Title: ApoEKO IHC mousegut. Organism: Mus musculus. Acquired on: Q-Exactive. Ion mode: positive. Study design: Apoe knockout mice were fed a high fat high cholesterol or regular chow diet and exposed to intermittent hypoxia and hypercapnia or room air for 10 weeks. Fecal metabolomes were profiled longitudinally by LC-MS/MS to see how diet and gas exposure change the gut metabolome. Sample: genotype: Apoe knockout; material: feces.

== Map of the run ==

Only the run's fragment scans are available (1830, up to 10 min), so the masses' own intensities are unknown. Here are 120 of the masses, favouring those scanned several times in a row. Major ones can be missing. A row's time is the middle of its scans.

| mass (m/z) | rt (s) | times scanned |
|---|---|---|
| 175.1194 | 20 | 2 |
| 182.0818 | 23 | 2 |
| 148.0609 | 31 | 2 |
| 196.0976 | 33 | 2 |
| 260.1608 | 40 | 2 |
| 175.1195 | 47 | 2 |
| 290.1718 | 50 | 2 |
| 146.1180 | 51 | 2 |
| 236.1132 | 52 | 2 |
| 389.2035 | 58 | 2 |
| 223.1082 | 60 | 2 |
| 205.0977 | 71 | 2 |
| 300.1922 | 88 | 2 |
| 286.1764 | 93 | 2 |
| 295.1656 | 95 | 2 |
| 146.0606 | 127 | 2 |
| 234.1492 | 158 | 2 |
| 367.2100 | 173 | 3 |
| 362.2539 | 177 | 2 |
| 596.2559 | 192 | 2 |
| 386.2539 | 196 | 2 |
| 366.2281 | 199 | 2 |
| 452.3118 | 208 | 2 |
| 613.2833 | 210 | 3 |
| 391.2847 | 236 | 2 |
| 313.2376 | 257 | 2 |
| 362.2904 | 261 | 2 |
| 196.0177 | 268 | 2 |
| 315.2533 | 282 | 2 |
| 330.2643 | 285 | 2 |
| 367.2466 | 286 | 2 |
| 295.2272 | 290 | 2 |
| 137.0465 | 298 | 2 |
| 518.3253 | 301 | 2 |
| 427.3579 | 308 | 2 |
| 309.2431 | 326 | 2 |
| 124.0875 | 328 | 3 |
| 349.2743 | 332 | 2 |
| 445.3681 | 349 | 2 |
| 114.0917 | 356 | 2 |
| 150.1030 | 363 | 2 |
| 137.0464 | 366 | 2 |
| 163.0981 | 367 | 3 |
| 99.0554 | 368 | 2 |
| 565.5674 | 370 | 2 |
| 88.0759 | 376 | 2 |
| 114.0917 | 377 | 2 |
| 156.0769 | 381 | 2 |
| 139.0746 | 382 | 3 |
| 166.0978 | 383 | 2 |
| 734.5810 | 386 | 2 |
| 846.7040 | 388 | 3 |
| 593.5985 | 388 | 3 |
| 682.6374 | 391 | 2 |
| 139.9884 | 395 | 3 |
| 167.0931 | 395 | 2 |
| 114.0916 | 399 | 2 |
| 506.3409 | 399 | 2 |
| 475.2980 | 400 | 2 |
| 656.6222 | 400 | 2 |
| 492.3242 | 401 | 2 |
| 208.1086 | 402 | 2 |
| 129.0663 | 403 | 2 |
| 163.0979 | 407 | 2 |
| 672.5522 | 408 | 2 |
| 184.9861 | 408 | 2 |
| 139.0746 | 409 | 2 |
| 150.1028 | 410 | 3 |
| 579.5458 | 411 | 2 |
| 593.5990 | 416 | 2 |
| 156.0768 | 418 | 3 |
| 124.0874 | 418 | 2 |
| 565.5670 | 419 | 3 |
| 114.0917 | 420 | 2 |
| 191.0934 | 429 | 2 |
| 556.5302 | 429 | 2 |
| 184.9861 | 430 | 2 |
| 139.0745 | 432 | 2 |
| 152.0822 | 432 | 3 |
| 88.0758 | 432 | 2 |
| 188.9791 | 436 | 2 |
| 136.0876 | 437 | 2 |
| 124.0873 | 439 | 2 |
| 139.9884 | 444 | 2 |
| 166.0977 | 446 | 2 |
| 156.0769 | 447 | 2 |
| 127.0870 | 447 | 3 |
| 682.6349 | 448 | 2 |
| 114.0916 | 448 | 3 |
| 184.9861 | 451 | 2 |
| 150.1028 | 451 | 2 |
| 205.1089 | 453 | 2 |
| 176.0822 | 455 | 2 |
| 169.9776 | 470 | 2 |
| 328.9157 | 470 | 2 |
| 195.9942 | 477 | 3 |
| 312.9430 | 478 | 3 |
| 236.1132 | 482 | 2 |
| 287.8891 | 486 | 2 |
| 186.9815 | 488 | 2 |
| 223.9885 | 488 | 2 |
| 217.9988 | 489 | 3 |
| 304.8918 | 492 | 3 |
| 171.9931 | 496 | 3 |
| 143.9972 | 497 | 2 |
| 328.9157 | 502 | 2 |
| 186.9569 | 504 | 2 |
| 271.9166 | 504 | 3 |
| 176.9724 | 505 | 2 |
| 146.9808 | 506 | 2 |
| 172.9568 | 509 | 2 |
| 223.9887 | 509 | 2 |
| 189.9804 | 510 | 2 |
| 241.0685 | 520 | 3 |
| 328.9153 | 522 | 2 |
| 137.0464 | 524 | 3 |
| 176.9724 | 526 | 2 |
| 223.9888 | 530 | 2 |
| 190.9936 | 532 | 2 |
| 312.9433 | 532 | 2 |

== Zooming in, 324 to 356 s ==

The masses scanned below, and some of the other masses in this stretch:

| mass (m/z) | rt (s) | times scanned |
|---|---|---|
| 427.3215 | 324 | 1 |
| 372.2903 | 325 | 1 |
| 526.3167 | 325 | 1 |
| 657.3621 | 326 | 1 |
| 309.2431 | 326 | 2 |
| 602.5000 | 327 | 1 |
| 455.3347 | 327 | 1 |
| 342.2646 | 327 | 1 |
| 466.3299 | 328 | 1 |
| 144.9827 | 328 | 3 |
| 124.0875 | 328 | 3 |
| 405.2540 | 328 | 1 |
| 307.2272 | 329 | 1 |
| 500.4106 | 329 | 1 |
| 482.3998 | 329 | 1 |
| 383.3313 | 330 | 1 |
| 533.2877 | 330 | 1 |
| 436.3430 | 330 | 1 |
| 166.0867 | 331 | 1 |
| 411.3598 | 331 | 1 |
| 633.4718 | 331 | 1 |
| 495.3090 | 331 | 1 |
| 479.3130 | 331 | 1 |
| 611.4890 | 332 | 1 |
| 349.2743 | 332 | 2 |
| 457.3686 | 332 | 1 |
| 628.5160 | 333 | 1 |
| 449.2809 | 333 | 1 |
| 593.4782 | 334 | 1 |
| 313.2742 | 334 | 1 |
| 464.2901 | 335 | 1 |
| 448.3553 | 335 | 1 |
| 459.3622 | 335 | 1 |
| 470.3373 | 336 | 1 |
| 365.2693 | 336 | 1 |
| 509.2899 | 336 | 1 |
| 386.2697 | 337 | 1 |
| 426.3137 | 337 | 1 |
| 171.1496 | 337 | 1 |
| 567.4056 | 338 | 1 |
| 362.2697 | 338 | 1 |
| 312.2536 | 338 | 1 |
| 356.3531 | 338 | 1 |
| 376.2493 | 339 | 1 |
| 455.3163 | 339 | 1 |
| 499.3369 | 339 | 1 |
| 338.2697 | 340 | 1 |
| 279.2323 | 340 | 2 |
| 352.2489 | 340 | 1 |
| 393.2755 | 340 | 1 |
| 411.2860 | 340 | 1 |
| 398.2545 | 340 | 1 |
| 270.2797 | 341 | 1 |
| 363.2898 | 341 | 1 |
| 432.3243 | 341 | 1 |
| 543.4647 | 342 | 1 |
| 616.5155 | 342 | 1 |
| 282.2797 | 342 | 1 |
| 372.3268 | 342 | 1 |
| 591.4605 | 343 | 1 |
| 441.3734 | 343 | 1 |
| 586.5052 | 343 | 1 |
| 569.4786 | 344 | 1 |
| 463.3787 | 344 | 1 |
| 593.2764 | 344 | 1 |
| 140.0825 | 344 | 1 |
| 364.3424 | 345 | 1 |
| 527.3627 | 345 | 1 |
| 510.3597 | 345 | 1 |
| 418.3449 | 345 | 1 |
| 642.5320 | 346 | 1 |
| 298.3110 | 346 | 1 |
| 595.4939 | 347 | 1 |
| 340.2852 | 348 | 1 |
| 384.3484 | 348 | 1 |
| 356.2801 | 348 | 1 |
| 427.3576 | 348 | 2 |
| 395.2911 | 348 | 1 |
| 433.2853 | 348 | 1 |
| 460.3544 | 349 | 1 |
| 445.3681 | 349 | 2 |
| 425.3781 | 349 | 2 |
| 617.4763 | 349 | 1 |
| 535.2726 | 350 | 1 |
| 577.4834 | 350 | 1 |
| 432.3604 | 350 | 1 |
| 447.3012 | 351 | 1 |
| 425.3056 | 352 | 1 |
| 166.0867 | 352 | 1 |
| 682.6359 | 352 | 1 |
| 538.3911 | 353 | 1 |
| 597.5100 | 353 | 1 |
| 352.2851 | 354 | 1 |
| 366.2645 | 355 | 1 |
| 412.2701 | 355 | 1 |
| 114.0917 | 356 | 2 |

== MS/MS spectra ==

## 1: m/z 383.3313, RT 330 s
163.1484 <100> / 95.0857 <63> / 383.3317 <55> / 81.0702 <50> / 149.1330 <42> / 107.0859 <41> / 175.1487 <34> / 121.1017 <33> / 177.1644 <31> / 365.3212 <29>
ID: The ion is C27H43O+. Confidence 1.00. Class: Steroids and steroid derivatives.
Peaks: 81.0702 C6H9+ | 95.0857 C7H11+ | 107.0859 C8H11+ | 121.1017 C9H13+ | 149.1330 C11H17+ | 163.1484 C12H19+ | 175.1487 C13H19+ | 177.1644 C13H21+ | 365.3212 C27H41+ (loss of H2O) | 383.3317 C27H43O+ (precursor)

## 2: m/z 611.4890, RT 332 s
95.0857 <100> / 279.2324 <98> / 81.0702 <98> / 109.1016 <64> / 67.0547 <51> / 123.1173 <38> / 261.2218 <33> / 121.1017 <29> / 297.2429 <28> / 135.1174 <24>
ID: Ion formula probably C36H67O7+. Confidence 0.77.
Peaks: 67.0547 C5H7+ | 81.0702 C6H9+ | 95.0857 C7H11+ | 109.1016 C8H13+ | 121.1017 C9H13+ | 123.1173 C9H15+ | 135.1174 C10H15+ | 261.2218 C18H29O+ | 279.2324 C18H31O2+ | 297.2429 C18H33O3+
Possible structures for C36H68O8 [M+H-H2O]+ (probability): CCCCCC=CCC(O)C(O)CCCCCCCC(=O)OC(CCCCCCCC(=O)O)C(O)CCCCCCCCO (in silico) 0.07 | CCCCCC=CCC(O)C(O)CCCCCCCC(=O)OC(CCCCCCCC(=O)O)C(O)CC(O)CCCCCC (in silico) 0.06 | other 0.87

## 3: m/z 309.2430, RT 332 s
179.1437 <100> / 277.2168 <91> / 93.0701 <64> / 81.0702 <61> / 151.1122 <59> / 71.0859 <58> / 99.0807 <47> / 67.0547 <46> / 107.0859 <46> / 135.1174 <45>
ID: The ion is C19H33O3+. Confidence 1.00. Class: Fatty Acyls.
Peaks: 67.0547 C5H7+ | 71.0859 C5H11+ | 81.0702 C6H9+ | 93.0701 C7H9+ | 99.0807 C6H11O+ | 107.0859 C8H11+ | 135.1174 C10H15+ | 151.1122 C10H15O+ | 179.1437 C12H19O+ | 277.2168 C18H29O2+ (loss of CH4O)

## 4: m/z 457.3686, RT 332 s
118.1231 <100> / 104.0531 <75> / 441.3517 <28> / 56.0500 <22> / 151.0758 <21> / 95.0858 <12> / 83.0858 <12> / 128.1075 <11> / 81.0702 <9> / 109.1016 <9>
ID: The ion is C30H49O3+. A better scan would help confirm this. Some main peaks are unassigned, so the spectrum may be mixed.

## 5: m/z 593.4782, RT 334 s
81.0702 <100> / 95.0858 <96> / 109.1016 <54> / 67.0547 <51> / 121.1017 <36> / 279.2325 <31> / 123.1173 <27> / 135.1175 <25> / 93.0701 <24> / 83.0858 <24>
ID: The ion is C36H65O6+. Confidence 0.99. Class: Fatty Acyls.
Peaks: 67.0547 C5H7+ | 81.0702 C6H9+ | 83.0858 C6H11+ | 93.0701 C7H9+ | 95.0858 C7H11+ | 109.1016 C8H13+ | 121.1017 C9H13+ | 123.1173 C9H15+ | 135.1175 C10H15+ | 279.2325 C18H31O2+

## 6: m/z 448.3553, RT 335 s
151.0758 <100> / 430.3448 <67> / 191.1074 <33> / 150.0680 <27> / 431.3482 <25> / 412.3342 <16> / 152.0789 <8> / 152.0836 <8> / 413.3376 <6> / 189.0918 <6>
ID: Mass differences fit H2O to 430.3448, 2 H2O to 412.3342. Formula candidates: C24H51NO4P+ 0.37; C26H46N3O3+ 0.14.

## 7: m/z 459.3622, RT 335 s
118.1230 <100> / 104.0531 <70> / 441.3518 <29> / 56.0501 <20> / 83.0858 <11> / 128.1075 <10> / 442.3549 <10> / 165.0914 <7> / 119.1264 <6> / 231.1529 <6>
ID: Likely formula C25H50N2O3S ([M+H]+, ion C25H51N2O3S+). Confidence 0.80. Class: Carboxylic acids and derivatives. A better scan would help confirm this.
Peaks: 56.0501 C3H6N+ | 83.0858 C6H11+ | 104.0531 C4H10NS+ | 118.1230 C6H16NO+ | 128.1075 C7H14NO+ | 165.0914 C10H13O2+ | 231.1529 C11H23N2OS+ | 441.3518 C25H49N2O2S+ (loss of H2O)

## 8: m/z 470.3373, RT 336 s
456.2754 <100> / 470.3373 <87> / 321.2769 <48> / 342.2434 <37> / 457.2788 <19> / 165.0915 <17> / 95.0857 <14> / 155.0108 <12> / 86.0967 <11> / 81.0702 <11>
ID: By mass alone: 95.0857 C7H11+, 86.0967 C5H12N+, 81.0702 C6H9+.

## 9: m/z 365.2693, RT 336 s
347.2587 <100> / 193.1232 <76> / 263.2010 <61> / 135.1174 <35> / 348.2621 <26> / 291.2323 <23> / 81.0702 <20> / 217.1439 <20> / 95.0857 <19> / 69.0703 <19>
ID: The ion is C22H37O4+. Confidence 0.97.
Peaks: 69.0703 C5H9+ | 81.0702 C6H9+ | 95.0857 C7H11+ | 135.1174 C10H15+ | 193.1232 C12H17O2+ | 217.1439 C11H21O4+ | 263.2010 C17H27O2+ | 291.2323 C19H31O2+ (loss of C3H6O2) | 347.2587 C22H35O3+ (loss of H2O)

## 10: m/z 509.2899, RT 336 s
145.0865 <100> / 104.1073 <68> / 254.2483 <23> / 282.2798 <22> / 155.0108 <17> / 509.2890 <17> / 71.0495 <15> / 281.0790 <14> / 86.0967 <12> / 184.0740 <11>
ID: Ion formula probably C23H45N2O8S+. The call may need more than this one scan. Confidence 0.56.
Peaks: 71.0495 C4H7O+ | 86.0967 C5H12N+ | 104.1073 C5H14NO+ | 145.0865 C7H13O3+ | 254.2483 C16H32NO+ | 282.2798 C18H36NO+ | 509.2890 C23H45N2O8S+ (precursor)
Possible structures for C23H44N2O8S [M+H]+ (probability): C[N+](C)(C)CC(CC(=O)[O-])OC(=O)CCCCCCCCCCCCC(=O)NCCS(=O)(=O)O (in silico) 0.10 | other 0.90

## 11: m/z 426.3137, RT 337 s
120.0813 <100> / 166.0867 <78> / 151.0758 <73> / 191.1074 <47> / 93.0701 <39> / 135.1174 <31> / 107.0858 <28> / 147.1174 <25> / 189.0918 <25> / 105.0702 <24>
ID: By mass alone: 151.0758 C9H11O2+, 147.1174 C11H15+, 135.1174 C10H15+, 120.0813 C8H10N+, 107.0858 C8H11+, 105.0702 C8H9+, 93.0701 C7H9+. Commonly read as 120.0813 (phenylalanine immonium), though other structures fit. Formula candidates: C24H45NO3P+ 0.47.

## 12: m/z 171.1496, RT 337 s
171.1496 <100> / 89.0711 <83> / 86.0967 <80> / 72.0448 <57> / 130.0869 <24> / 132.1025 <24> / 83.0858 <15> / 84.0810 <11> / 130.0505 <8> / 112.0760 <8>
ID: Likely formula C9H18N2O ([M+H]+, ion C9H19N2O+). Confidence 0.88.
Peaks: 72.0448 C3H6NO+ (loss of C6H13N) | 83.0858 C6H11+ (loss of C3H8N2O) | 84.0810 C5H10N+ (loss of C4H9NO) | 86.0967 C5H12N+ (loss of C4H7NO) | 89.0711 C3H9N2O+ (loss of C6H10) | 112.0760 C6H10NO+ (loss of C3H9N) | 171.1496 C9H19N2O+ (precursor)
Possible structures for C9H18N2O [M+H]+ (probability): 3-Cyclohexyl-1,1-dimethylurea, CN(C)C(=O)NC1CCCCC1 0.45 | other 0.55

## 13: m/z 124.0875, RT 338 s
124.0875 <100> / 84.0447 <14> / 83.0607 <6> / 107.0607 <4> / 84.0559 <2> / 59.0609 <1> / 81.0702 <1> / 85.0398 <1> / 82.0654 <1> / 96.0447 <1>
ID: The ion is C6H10N3+.

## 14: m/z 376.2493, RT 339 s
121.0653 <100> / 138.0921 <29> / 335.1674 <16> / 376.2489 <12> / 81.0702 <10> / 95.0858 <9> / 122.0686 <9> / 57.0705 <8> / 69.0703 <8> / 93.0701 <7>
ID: Ion formula probably C22H34NO4+. Confidence 0.70.
Peaks: 57.0705 C4H9+ | 69.0703 C5H9+ | 81.0702 C6H9+ | 93.0701 C7H9+ | 95.0858 C7H11+ | 121.0653 C8H9O+ | 138.0921 C8H12NO+ | 376.2489 C22H34NO4+ (precursor)

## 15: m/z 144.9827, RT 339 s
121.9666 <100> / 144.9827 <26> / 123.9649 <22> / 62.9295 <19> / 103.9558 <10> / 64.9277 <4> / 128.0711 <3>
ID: Reads as inorganic or metal-containing ion. Confidence 0.80.

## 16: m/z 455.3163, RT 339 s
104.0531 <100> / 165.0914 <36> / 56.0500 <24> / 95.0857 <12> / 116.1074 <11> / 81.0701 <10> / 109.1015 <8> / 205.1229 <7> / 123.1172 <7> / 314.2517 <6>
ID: The ion is C29H43O4+. A better scan would help confirm this. Some main peaks are unassigned, so the spectrum may be mixed.

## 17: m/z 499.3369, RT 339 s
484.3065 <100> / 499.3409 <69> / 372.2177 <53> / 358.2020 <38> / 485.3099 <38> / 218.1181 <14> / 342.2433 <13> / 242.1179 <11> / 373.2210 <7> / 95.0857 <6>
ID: By mass alone: 95.0857 C7H11+.

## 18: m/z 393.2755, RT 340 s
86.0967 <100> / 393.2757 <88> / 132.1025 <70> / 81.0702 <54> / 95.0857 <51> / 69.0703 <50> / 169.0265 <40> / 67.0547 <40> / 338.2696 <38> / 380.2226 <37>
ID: The ion is C22H37N2O4+. Another ion of the same compound would help confirm this. Confidence 0.92.
Peaks: 67.0547 C5H7+ | 69.0703 C5H9+ | 81.0702 C6H9+ | 86.0967 C5H12N+ | 95.0857 C7H11+ | 132.1025 C6H14NO2+ | 338.2696 C20H36NO3+ (loss of C2HNO) | 393.2757 C22H37N2O4+ (precursor)

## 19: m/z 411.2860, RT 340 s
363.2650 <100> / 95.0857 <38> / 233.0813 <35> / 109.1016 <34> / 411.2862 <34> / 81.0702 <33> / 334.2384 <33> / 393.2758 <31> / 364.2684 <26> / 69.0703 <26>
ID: Ion formula probably C22H39N2O5+. Confidence 0.69.
Peaks: 69.0703 C5H9+ | 81.0702 C6H9+ | 95.0857 C7H11+ | 109.1016 C8H13+ | 334.2384 C20H32NO3+ (loss of C2H7NO2) | 363.2650 C21H35N2O3+ (loss of CH4O2) | 393.2758 C22H37N2O4+ (loss of H2O) | 411.2862 C22H39N2O5+ (precursor)

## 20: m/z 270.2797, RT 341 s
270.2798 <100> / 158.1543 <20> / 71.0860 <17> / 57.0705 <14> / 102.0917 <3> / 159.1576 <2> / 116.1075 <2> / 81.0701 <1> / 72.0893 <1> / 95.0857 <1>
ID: Likely formula C17H35NO ([M+H]+, ion C17H36NO+). Confidence 0.94.
Peaks: 57.0705 C4H9+ | 71.0860 C5H11+ | 81.0701 C6H9+ | 95.0857 C7H11+ | 102.0917 C5H12NO+ | 116.1075 C6H14NO+ | 158.1543 C9H20NO+ | 270.2798 C17H36NO+ (precursor)
Possible structures for C17H35NO [M+H]+ (probability): N,N-bis(2-ethylhexyl)formamide, CCCCC(CC)CN(C=O)CC(CC)CCCC 0.28 | N,N-dioctylformamide, CCCCCCCCN(C=O)CCCCCCCC 0.06 | N-octylnonanamide, CCCCCCCCNC(=O)CCCCCCCC 0.04 | other 0.62

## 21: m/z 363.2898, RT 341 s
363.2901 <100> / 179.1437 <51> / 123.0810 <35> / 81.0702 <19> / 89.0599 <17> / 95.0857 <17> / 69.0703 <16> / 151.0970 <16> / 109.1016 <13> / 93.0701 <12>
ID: By mass alone: 151.0970 C6H15O4+, 123.0810 C8H11O+, 109.1016 C8H13+, 95.0857 C7H11+, 93.0701 C7H9+, 89.0599 C4H9O2+, 81.0702 C6H9+, 69.0703 C5H9+. Commonly read as 89.0599 (polyethylene glycol unit), though other structures fit.

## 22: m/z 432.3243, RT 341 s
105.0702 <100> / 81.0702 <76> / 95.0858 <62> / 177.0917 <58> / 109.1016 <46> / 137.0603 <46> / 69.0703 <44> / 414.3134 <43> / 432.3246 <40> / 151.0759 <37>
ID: Mass differences fit H2O to 414.3134. Formula candidates: C23H47NO4P+ 0.56. The first would be C23H46NO4P as [M+H]+. Assuming C23H47NO4P+: assigned ions: 414.3134 C23H45NO3P+, 109.1016 C8H13+, 105.0702 C8H9+, 95.0858 C7H11+, 81.0702 C6H9+, 69.0703 C5H9+.

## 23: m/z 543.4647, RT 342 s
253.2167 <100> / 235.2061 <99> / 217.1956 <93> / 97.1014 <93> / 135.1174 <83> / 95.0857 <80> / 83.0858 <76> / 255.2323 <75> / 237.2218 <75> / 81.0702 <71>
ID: By mass alone: 135.1174 C10H15+, 97.1014 C7H13+, 95.0857 C7H11+, 83.0858 C6H11+, 81.0702 C6H9+.

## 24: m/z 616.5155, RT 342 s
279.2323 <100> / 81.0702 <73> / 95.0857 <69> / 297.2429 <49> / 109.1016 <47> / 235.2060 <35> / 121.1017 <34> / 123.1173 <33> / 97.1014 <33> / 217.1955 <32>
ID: The ion is C35H70NO7+. Confidence 1.00. Class: Fatty Acyls.
Peaks: 81.0702 C6H9+ | 95.0857 C7H11+ | 97.1014 C7H13+ | 109.1016 C8H13+ | 121.1017 C9H13+ | 123.1173 C9H15+ | 217.1955 C16H25+ | 235.2060 C16H27O+ | 279.2323 C18H31O2+ | 297.2429 C18H33O3+

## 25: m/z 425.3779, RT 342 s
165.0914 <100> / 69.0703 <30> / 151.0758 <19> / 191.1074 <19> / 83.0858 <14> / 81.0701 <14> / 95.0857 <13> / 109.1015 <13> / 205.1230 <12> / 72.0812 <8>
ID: Ion formula probably C30H49O+. Some main peaks are unassigned, so the spectrum may be mixed.

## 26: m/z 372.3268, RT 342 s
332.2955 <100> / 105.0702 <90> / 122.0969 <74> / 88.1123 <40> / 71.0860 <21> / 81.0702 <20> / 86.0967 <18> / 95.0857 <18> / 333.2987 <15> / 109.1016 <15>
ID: Likely formula C25H41NO ([M+H]+, ion C25H42NO+). Confidence 0.78.
Peaks: 71.0860 C5H11+ | 81.0702 C6H9+ | 86.0967 C5H12N+ | 88.1123 C5H14N+ | 95.0857 C7H11+ | 105.0702 C8H9+ | 109.1016 C8H13+ | 122.0969 C8H12N+ | 332.2955 C22H38NO+ (loss of C3H4)

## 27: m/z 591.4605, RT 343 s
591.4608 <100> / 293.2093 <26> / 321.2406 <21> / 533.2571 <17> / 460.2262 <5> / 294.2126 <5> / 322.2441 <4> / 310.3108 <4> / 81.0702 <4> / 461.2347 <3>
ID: Likely formula C34H64O6 ([M+Na]+, ion C34H64NaO6+). Another ion of the same compound would help confirm this. Confidence 0.79.
Peaks: 81.0702 C6H9+ | 293.2093 C16H30NaO3+ | 321.2406 C18H34NaO3+ | 591.4608 C34H64NaO6+ (precursor)

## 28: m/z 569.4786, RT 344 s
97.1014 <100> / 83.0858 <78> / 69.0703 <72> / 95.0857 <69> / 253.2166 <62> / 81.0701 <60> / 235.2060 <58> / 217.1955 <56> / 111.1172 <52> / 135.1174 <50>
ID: Elutes with scan 27, and together they fit one molecule, C34H64O6, as [M+Na]+ there and [M+H]+ here. So this ion is probably C34H65O6+.
Peaks: 69.0703 C5H9+ | 81.0701 C6H9+ | 83.0858 C6H11+ | 95.0857 C7H11+ | 97.1014 C7H13+ | 111.1172 C8H15+ | 135.1174 C10H15+ | 217.1955 C16H25+ | 235.2060 C16H27O+ | 253.2166 C16H29O2+

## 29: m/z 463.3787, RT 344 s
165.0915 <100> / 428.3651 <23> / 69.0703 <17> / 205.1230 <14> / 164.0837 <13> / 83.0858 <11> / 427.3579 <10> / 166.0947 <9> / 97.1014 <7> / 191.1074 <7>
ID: Tentatively Cc1c(C)c2c(c(C)c1O)CCC(C)(CCCC(C)CCCC(C)(O)CCCC(C)(C)O)O2 or a related isomer (C29H50O4, [M+H]+). Confidence 0.51. Class: Prenol lipids.
Peaks: 69.0703 C5H9+ | 83.0858 C6H11+ | 97.1014 C7H13+ | 164.0837 C10H12O2+• | 165.0915 C10H13O2+ | 191.1074 C12H15O2+ | 205.1230 C13H17O2+ | 427.3579 C29H47O2+ (loss of 2 H2O) | 428.3651 C29H48O2+•
Possible structures for C29H50O4 [M+H]+ (probability): Cc1c(C)c2c(c(C)c1O)CCC(C)(CCCC(C)CCCC(C)(O)CCCC(C)(C)O)O2 0.15 | Cc1c(C)c2c(c(C)c1O)CCC(C)(CCCC(C)CC(O)CC(C)CCCC(C)(C)O)O2 0.05 | other 0.80

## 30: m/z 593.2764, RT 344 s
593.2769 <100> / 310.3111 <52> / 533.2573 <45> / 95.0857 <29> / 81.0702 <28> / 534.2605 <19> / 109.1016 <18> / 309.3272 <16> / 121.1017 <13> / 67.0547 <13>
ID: Mass differences fit C2H4O2 to 533.2573. By mass alone: 121.1017 C9H13+, 109.1016 C8H13+, 95.0857 C7H11+, 81.0702 C6H9+, 67.0547 C5H7+.

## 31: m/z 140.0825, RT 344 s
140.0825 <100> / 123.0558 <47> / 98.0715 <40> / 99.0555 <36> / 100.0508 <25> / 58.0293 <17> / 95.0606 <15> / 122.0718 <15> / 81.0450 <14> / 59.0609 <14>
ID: The ion is C6H10N3O+. Confidence 0.96.
Peaks: 58.0293 C2H4NO+ (loss of C4H6N2) | 59.0609 C2H7N2+ (loss of C4H3NO) | 81.0450 C4H5N2+ (loss of C2H5NO) | 95.0606 C5H7N2+ (loss of CH3NO) | 98.0715 C4H8N3+ (loss of C2H2O) | 99.0555 C4H7N2O+ (loss of C2H3N) | 100.0508 C3H6N3O+ (loss of C3H4) | 122.0718 C6H8N3+ (loss of H2O) | 123.0558 C6H7N2O+ (loss of NH3) | 140.0825 C6H10N3O+ (precursor)

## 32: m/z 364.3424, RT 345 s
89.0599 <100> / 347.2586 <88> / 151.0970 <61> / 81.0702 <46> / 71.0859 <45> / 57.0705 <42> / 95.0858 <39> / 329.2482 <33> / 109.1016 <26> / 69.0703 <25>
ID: The ion is C20H46NO4+. Confidence 0.97. Class: Organooxygen compounds. A better scan would help confirm this.
Peaks: 57.0705 C4H9+ | 69.0703 C5H9+ | 71.0859 C5H11+ | 81.0702 C6H9+ | 95.0858 C7H11+ | 109.1016 C8H13+ | 151.0970 C6H15O4+

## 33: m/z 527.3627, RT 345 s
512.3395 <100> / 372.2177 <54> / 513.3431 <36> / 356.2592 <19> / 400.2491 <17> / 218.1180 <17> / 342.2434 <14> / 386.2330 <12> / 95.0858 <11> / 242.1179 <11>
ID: By mass alone: 95.0858 C7H11+.

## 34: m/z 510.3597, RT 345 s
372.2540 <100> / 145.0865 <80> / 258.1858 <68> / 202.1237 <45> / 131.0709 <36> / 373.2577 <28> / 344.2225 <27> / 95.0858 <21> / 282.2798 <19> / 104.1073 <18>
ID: By mass alone: 145.0865 C7H13O3+, 131.0709 C6H11O3+, 104.1073 C5H14NO+, 95.0858 C7H11+. Commonly read as 104.1073 (choline), though other structures fit. Formula candidates: C32H48NO4+ 0.24.

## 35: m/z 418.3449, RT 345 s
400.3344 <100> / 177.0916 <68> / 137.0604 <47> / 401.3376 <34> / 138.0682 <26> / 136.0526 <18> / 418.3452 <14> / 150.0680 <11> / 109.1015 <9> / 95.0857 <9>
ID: Mass differences fit H2O to 400.3344. By mass alone: 137.0604 C8H9O2+, 109.1015 C8H13+, 95.0857 C7H11+. Formula candidates: C24H49ClNO2+ 0.21.

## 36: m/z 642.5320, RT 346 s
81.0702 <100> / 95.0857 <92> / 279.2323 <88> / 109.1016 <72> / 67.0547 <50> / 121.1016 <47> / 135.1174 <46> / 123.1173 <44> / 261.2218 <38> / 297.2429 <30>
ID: Ion formula probably C37H72NO7+. Confidence 0.52.
Peaks: 67.0547 C5H7+ | 81.0702 C6H9+ | 95.0857 C7H11+ | 109.1016 C8H13+ | 121.1016 C9H13+ | 123.1173 C9H15+ | 135.1174 C10H15+ | 261.2218 C18H29O+ | 279.2323 C18H31O2+ | 297.2429 C18H33O3+

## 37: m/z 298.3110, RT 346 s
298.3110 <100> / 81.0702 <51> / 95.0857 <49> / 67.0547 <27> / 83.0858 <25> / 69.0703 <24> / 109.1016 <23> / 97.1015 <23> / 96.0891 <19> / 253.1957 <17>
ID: Ion formula probably C19H40NO+. Confidence 0.89.
Peaks: 67.0547 C5H7+ | 69.0703 C5H9+ | 81.0702 C6H9+ | 83.0858 C6H11+ | 95.0857 C7H11+ | 97.1015 C7H13+ | 109.1016 C8H13+ | 298.3110 C19H40NO+ (precursor)

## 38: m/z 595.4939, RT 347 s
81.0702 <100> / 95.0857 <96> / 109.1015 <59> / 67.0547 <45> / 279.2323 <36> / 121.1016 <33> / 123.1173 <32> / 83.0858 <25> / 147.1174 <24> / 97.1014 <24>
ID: Ion formula probably C36H67O6+. Confidence 0.61.
Peaks: 67.0547 C5H7+ | 81.0702 C6H9+ | 83.0858 C6H11+ | 95.0857 C7H11+ | 97.1014 C7H13+ | 109.1015 C8H13+ | 121.1016 C9H13+ | 123.1173 C9H15+ | 147.1174 C11H15+ | 279.2323 C18H31O2+

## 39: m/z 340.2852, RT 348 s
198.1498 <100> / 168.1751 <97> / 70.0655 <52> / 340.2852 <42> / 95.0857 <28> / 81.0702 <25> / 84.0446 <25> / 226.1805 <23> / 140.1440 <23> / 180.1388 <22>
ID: The ion is C20H38NO3+. Confidence 0.99.
Peaks: 70.0655 C4H8N+ | 81.0702 C6H9+ | 84.0446 C4H6NO+ | 95.0857 C7H11+ | 140.1440 C9H18N+ | 168.1751 C11H22N+ | 180.1388 C11H18NO+ | 198.1498 C11H20NO2+ | 226.1805 C13H24NO2+ | 340.2852 C20H38NO3+ (precursor)

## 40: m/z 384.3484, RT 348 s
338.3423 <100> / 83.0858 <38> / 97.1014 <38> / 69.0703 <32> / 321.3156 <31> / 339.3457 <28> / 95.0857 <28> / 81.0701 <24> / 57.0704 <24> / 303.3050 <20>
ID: Likely formula C23H45NO3 ([M+H]+, ion C23H46NO3+). Confidence 0.98.
Peaks: 57.0704 C4H9+ | 69.0703 C5H9+ | 81.0701 C6H9+ | 83.0858 C6H11+ | 95.0857 C7H11+ | 97.1014 C7H13+ | 303.3050 C22H39+ | 321.3156 C22H41O+ (loss of CH5NO2) | 338.3423 C22H44NO+ (loss of CH2O2)

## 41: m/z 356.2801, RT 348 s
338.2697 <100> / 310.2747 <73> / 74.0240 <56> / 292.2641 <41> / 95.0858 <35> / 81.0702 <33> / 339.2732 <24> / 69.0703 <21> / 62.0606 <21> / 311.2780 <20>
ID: Likely formula C20H37NO4 ([M+H]+, ion C20H38NO4+). Confidence 0.96.
Peaks: 62.0606 C2H8NO+ | 69.0703 C5H9+ | 74.0240 C2H4NO2+ | 81.0702 C6H9+ | 95.0858 C7H11+ | 292.2641 C19H34NO+ (loss of CH2O2 + H2O) | 310.2747 C19H36NO2+ (loss of CH2O2) | 338.2697 C20H36NO3+ (loss of H2O)

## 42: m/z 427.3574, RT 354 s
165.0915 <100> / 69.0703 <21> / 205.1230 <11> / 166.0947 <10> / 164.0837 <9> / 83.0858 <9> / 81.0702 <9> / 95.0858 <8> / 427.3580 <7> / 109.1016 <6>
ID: Appears at about the same time as scan 29, and together they fit one molecule, C29H50O4, as [M+H]+ there and [M+H-2H2O]+ here. So this ion is probably C29H47O2+.
Peaks: 69.0703 C5H9+ | 81.0702 C6H9+ | 83.0858 C6H11+ | 95.0858 C7H11+ | 109.1016 C8H13+ | 165.0915 C10H13O2+ | 205.1230 C13H17O2+ | 427.3580 C29H47O2+ (precursor)

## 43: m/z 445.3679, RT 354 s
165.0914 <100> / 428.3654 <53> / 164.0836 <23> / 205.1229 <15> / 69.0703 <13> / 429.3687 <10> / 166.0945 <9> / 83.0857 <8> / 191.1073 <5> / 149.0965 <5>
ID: Likely formula C29H48O3 ([M+H]+, ion C29H49O3+). Confidence 0.88. Class: Prenol lipids.
Peaks: 69.0703 C5H9+ | 83.0857 C6H11+ | 149.0965 C10H13O+ | 164.0836 C10H12O2+• | 165.0914 C10H13O2+ | 191.1073 C12H15O2+ | 205.1229 C13H17O2+ | 428.3654 C29H48O2+•
Possible structures for C29H48O3 [M+H]+ (probability): Cc1c(C)c2c(c(C)c1O)CC(=O)C(C)(CCCC(C)CCCC(C)CCCC(C)C)O2 0.17 | Cc1c(C)c2c(c(C)c1O)CCC(C)(CCCC(C)CCCC(C)CCCC1(C)CO1)O2 (in silico) 0.06 | other 0.77

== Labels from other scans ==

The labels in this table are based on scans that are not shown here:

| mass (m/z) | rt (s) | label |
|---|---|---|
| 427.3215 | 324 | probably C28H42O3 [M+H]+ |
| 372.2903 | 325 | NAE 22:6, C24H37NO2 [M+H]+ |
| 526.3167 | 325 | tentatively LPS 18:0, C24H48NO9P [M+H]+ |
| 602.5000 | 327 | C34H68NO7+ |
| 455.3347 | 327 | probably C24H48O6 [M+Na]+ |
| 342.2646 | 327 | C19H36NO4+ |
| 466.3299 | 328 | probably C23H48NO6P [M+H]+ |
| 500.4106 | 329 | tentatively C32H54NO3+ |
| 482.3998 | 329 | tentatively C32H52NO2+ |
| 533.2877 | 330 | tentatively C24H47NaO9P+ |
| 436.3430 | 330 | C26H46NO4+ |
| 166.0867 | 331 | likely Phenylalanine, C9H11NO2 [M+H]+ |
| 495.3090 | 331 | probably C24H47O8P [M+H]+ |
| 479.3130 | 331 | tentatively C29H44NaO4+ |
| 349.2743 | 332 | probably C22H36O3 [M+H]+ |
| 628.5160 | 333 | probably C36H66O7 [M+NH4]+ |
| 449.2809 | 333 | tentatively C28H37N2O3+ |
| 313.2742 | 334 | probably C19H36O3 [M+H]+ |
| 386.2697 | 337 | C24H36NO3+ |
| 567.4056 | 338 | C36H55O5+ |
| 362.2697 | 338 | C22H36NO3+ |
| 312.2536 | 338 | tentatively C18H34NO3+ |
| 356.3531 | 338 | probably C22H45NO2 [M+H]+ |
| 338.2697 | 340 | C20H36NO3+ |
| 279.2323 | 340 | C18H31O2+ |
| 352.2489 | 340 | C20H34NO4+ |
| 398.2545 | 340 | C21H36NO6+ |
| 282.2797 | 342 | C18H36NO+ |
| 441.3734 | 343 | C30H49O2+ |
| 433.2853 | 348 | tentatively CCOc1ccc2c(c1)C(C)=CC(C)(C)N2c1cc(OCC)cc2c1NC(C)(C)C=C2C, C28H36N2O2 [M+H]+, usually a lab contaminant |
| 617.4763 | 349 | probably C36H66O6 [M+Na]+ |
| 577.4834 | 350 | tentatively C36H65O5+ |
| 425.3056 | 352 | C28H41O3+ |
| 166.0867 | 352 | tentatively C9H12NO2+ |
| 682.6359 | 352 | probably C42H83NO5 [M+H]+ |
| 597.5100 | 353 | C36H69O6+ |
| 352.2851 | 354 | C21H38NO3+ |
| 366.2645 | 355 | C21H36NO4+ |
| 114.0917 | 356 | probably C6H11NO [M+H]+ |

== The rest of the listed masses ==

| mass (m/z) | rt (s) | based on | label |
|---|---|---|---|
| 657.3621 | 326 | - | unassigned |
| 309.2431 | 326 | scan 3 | C19H33O3+ |
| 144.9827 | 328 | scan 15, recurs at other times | probably an inorganic or metal-containing ion (perhaps background, or a peak's tail) |
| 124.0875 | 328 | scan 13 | probably C6H10N3+ |
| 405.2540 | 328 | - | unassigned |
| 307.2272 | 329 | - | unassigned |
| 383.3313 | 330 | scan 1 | C27H43O+ |
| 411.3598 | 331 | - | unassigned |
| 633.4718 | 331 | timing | probably [M+Na]+ of the molecule that gives 628.5160 (C36H66O7) |
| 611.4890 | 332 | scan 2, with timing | probably [M+H]+ of the molecule that gives 628.5160 (C36H66O7) |
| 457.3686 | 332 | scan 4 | probably C30H49O3+ (the spectrum may be mixed) |
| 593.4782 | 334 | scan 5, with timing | probably [M+H-H2O]+ of the molecule that gives 628.5160 (C36H66O7) |
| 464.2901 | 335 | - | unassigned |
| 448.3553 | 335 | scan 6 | unassigned |
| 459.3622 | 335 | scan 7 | probably C25H50N2O3S [M+H]+ |
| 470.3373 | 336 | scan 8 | unassigned |
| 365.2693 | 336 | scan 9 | C22H37O4+ |
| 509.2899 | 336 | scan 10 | tentatively C23H45N2O8S+ |
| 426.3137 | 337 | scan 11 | unassigned |
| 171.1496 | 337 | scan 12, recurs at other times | probably C9H18N2O [M+H]+ (perhaps background, or a peak's tail) |
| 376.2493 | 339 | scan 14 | tentatively C22H34NO4+ |
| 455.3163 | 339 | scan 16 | probably C29H43O4+ (the spectrum may be mixed) |
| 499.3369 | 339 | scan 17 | unassigned |
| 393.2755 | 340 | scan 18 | probably C22H37N2O4+ |
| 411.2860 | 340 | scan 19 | tentatively C22H39N2O5+ |
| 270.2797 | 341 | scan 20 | probably C17H35NO [M+H]+ |
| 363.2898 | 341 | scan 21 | unassigned |
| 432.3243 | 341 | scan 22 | unassigned |
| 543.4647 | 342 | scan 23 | unassigned |
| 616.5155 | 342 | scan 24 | C35H70NO7+ |
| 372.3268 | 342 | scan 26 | probably C25H41NO [M+H]+ |
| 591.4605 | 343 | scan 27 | probably C34H64O6 [M+Na]+ |
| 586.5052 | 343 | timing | probably [M+NH4]+ of the molecule that gives 591.4605 (C34H64O6) |
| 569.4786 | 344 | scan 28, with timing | probably [M+H]+ of the molecule that gives 591.4605 (C34H64O6) |
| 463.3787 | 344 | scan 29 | tentatively Cc1c(C)c2c(c(C)c1O)CCC(C)(CCCC(C)CCCC(C)(O)CCCC(C)(C)O)O2 or an isomer, C29H50O4 [M+H]+ |
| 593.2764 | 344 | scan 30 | unassigned |
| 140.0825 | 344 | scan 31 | C6H10N3O+ |
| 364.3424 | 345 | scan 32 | probably C20H46NO4+ |
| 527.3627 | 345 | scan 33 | unassigned |
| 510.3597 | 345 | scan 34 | unassigned |
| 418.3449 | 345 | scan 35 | unassigned |
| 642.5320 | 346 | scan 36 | tentatively C37H72NO7+ |
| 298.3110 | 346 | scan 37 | tentatively C19H40NO+ |
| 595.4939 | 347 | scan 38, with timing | probably [M+H]+ of the molecule that gives 617.4763 (C36H66O6) |
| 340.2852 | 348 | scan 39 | C20H38NO3+ |
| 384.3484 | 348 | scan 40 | probably C23H45NO3 [M+H]+ |
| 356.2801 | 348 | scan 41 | probably C20H37NO4 [M+H]+ |
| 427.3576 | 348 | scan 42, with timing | probably [M+H-2H2O]+ of the molecule that gives 463.3787 (C29H50O4) |
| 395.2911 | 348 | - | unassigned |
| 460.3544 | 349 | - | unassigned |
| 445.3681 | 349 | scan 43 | probably C29H48O3 [M+H]+ |
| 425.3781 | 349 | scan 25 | tentatively C30H49O+ (the spectrum may be mixed) |
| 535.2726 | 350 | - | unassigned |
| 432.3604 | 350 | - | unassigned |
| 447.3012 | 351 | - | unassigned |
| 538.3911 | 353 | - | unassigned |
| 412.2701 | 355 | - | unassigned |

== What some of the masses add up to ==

- At 333 s, 4 masses probably come from one molecule, C36H66O7: 628.5160 [M+NH4]+, 611.4890 [M+H]+, 633.4718 [M+Na]+ and 593.4782 [M+H-H2O]+.
- At 343 s, 3 masses probably come from one molecule, C34H64O6: 591.4605 [M+Na]+, 569.4786 [M+H]+ and 586.5052 [M+NH4]+.
- At 344 s, 2 masses probably come from one molecule, tentatively Cc1c(C)c2c(c(C)c1O)CCC(C)(CCCC(C)CCCC(C)(O)CCCC(C)(C)O)O2 or an isomer (C29H50O4): 463.3787 [M+H]+ and 427.3576 [M+H-2H2O]+.
- At 349 s, 2 masses probably come from one molecule, C36H66O6: 617.4763 [M+Na]+ and 595.4939 [M+H]+.